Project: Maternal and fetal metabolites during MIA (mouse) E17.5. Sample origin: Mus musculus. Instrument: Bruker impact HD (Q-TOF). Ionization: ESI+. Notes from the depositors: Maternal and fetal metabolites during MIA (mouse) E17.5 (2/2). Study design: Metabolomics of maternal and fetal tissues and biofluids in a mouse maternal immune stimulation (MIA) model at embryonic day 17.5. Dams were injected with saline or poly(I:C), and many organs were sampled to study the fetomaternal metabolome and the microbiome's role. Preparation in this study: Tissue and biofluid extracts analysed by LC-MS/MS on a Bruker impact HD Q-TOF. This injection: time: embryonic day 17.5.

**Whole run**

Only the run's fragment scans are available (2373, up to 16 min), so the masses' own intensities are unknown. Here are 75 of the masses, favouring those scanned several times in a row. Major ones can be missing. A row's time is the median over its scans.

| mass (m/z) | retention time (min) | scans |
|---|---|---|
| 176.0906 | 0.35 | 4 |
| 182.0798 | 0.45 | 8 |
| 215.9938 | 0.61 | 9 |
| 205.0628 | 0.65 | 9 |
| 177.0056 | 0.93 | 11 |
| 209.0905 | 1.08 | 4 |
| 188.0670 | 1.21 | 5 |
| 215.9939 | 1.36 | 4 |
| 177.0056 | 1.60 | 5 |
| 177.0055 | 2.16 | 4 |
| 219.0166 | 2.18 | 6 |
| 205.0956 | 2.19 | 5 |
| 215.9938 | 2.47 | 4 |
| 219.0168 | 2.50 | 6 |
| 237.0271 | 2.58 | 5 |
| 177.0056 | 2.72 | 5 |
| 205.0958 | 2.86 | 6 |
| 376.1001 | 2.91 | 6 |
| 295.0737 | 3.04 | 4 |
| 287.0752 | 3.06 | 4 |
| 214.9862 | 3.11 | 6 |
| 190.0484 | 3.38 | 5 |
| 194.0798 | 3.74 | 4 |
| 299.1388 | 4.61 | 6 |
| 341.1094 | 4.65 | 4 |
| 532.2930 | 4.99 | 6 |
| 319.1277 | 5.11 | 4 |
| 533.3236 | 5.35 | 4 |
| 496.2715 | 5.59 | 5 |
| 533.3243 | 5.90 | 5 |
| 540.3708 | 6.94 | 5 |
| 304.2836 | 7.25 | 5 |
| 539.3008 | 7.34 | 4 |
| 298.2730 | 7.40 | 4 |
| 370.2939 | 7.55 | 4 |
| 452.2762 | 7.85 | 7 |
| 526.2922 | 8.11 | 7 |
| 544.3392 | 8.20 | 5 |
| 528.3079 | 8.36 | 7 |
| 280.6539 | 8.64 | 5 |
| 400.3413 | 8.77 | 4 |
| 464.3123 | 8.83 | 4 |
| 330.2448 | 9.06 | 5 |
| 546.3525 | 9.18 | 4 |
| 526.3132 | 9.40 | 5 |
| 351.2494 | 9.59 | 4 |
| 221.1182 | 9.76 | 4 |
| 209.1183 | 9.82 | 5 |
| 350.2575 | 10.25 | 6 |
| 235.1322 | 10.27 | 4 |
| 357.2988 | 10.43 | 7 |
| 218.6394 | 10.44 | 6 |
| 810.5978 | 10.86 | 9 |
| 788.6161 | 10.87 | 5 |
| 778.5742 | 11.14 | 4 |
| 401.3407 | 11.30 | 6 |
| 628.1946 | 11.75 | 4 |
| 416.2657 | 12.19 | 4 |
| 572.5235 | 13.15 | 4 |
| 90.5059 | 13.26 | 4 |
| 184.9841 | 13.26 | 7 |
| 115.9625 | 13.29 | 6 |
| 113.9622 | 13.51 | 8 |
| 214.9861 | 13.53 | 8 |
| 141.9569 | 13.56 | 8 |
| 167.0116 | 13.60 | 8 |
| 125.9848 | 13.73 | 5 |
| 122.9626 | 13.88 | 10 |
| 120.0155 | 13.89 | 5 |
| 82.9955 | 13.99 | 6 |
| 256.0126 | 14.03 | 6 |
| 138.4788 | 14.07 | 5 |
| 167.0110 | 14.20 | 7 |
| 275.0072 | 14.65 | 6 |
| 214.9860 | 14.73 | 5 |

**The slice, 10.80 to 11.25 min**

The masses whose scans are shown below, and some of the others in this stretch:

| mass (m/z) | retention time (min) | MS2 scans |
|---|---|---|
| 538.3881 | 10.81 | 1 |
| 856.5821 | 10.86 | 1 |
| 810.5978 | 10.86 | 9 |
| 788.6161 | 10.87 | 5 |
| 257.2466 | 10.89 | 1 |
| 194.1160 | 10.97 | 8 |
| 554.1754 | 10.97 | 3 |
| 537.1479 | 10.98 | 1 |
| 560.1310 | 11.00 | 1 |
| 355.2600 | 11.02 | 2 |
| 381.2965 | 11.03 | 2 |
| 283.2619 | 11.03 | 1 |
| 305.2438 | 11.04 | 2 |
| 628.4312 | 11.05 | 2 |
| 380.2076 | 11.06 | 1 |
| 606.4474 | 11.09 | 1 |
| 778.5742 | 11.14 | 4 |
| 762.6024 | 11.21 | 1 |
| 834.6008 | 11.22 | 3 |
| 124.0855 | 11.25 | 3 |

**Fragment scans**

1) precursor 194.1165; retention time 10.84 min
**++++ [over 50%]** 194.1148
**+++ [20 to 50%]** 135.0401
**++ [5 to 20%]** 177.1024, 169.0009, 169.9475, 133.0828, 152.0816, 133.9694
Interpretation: Tentative composition C11H16NO2+.

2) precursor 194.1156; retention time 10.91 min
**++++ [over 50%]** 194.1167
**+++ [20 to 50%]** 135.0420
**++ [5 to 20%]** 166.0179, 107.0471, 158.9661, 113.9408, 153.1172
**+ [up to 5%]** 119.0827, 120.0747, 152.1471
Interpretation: Tentative composition C11H16NO2+. This scan alone may not settle the call.

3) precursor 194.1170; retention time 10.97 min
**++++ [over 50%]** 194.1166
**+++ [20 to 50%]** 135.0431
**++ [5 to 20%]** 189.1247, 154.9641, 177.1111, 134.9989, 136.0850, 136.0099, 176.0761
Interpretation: Tentative composition C11H16NO2+.

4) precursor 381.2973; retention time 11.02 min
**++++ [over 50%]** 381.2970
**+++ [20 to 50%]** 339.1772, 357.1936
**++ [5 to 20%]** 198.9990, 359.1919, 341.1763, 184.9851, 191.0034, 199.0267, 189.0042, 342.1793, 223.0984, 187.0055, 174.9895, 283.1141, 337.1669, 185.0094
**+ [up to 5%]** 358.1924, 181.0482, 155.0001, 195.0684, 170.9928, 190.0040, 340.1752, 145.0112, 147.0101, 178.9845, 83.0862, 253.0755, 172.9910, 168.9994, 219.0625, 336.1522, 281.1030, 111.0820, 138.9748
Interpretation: Tentative composition C21H42NaO4+. This ion alone may not settle the call.

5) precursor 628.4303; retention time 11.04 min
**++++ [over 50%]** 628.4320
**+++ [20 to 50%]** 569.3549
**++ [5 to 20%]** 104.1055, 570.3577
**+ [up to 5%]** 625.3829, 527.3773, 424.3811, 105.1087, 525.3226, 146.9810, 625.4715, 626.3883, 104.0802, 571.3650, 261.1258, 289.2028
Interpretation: Mass differences fit C3H9N to 569.3549. Fragments with one fitting formula: 104.1055 C5H14NO+. No confident formula. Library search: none. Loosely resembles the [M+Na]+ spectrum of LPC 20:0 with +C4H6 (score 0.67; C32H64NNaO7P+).

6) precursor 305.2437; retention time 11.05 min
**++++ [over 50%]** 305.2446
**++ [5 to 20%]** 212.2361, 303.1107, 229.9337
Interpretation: Ion formula C18H34NaO2+; adduct and structure open. This ion alone may not settle the call.

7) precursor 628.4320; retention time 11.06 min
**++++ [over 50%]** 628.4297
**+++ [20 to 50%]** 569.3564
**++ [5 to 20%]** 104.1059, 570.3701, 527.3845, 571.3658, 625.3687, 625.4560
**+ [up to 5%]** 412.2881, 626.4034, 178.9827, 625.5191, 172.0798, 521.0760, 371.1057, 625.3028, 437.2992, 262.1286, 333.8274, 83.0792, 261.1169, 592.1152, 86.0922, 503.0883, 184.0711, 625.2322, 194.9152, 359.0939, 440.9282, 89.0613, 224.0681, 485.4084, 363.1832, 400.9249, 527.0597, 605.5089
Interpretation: Lipid LPC 24:1 (C32H64NO7P, [M+Na]+); chains and positions are not fixed. This scan alone may not settle the call. Estimated probability 0.90.
Peak formulas, by exact mass:
  104.1059 C5H14NO+
  437.2992 C22H46O6P+
  569.3564 C29H55NaO7P+ (loss of C3H9N)
  571.3658 C29H57NaO7P+ (loss of C3H7N)
  628.4297 C32H64NNaO7P+ precursor

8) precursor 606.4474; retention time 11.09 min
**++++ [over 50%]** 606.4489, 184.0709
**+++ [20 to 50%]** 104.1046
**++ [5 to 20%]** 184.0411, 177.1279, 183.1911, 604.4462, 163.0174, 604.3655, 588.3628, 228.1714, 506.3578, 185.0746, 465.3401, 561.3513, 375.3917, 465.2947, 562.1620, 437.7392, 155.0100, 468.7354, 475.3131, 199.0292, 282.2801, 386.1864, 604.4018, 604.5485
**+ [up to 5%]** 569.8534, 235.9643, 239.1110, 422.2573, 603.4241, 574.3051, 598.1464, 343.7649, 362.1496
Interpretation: Appears at about the same time as scan 7, and together they fit one molecule, C32H64NO7P, as [M+Na]+ there and [M+H]+ here. So this ion is probably C32H65NO7P+.
Peak formulas, by exact mass:
  155.0100 C3H8O5P+
  184.0709 C5H15NO4P+
  228.1714 C16H22N+
  465.2947 C23H46O7P+
  475.3131 C25H48O6P+
  506.3578 C26H53NO6P+
  606.4489 C32H65NO7P+ precursor

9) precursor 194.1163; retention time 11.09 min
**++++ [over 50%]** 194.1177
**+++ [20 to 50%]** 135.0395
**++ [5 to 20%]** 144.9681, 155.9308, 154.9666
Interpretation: Tentative composition C11H16NO2+.

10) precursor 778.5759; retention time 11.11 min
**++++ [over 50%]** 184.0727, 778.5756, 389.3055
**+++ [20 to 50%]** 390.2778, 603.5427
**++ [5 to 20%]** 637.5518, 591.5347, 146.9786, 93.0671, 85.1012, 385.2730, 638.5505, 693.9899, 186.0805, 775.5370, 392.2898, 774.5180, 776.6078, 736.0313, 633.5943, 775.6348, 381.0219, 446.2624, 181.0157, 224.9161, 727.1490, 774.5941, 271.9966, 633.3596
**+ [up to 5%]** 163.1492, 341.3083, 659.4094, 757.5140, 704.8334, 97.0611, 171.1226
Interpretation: Mass differences fit C2H8NO4P to 637.5518. Fragments with one fitting formula: 85.1012 C6H13+. No confident formula. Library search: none.

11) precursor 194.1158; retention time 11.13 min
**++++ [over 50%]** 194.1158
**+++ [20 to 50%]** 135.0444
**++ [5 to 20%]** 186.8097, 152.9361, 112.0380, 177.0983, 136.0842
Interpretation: Ion formula C11H16NO2+; adduct and structure open. This scan alone may not settle the call.

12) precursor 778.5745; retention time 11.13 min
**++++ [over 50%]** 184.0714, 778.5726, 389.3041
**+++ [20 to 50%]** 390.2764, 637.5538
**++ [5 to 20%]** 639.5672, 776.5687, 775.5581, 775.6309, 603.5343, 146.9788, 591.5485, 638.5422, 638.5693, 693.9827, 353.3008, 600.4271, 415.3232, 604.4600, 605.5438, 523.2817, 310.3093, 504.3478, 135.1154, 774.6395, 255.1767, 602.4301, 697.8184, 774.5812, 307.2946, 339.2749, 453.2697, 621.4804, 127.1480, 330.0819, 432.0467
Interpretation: Tentative composition C45H81NO7P+. Estimated probability 0.58.
Peak formulas, by exact mass:
  127.1480 C9H19+
  135.1154 C10H15+
  184.0714 C5H15NO4P+
  307.2946 C21H39O+
  310.3093 C20H40NO+
  353.3008 C22H41O3+
  453.2697 C25H42O5P+
  591.5485 C42H71O+
  602.4301 C36H61NO4P+
  605.5438 C39H73O4+
  621.4804 C34H70O7P+
  637.5538 C43H73O3+
  639.5672 C43H75O3+

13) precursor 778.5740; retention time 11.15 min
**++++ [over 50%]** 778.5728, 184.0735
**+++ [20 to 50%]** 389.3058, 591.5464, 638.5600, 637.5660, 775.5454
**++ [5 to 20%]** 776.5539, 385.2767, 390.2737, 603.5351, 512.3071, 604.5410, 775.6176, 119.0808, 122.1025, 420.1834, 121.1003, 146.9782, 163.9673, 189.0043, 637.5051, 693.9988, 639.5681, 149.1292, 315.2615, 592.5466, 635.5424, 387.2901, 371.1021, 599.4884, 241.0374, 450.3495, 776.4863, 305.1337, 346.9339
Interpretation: Tentative composition C45H81NO7P+. Estimated probability 0.59. Likely class: Glycerophospholipids.
Peak formulas, by exact mass:
  121.1003 C9H13+
  389.3058 C28H39N+•
  512.3071 C27H47NO6P+
  638.5600 C39H77NO3P+
  778.5728 C45H81NO7P+ precursor

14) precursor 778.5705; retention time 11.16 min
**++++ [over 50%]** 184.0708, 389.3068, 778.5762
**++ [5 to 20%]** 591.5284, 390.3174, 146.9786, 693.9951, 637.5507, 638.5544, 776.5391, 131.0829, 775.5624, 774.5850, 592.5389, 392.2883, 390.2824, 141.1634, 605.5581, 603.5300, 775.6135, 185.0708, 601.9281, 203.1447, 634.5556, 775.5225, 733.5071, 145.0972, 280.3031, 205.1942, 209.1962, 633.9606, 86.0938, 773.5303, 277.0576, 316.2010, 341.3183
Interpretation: Mass differences fit C2H8NO4P to 637.5507. Fragments with one fitting formula: 141.1634 C10H21+. No confident formula. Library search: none.

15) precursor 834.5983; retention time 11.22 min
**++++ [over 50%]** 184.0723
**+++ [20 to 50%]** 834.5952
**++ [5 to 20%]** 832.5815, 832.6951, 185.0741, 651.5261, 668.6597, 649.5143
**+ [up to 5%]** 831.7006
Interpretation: Lipid PC 40:6 (C48H84NO8P, [M+H]+); chains and positions are not fixed. Estimated probability 0.92.
Peak formulas, by exact mass:
  184.0723 C5H15NO4P+
  834.5952 C48H85NO8P+ precursor

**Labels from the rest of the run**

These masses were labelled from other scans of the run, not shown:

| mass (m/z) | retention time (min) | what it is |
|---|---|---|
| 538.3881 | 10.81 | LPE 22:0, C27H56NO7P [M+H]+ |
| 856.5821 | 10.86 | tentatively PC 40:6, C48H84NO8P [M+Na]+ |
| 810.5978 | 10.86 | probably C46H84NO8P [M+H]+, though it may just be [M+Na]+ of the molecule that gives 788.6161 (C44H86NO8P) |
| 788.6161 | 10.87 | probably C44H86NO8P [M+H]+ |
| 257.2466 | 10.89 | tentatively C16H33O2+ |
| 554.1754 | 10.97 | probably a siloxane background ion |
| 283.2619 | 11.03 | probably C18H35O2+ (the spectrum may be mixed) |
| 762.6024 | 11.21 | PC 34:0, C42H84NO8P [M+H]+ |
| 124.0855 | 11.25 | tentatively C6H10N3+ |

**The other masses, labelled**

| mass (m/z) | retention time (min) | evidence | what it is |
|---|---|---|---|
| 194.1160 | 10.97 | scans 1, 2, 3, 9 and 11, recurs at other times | tentatively C11H16NO2+ (perhaps background, or a peak's tail) |
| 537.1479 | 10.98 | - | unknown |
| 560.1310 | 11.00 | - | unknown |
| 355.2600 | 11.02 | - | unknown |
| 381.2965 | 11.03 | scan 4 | tentatively C21H42NaO4+ |
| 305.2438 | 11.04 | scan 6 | probably C18H34NaO2+ |
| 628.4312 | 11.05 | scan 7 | likely LPC 24:1, C32H64NO7P [M+Na]+ |
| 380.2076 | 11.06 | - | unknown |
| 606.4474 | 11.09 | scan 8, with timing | probably [M+H]+ of the molecule that gives 628.4312 (likely LPC 24:1) |
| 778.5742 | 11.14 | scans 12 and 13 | tentatively C45H81NO7P+ |
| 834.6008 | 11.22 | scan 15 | PC 40:6, C48H84NO8P [M+H]+ |

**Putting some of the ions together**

- At 11.05 min, 2 masses probably come from one molecule, likely LPC 24:1 (C32H64NO7P): 628.4312 [M+Na]+ and 606.4474 [M+H]+.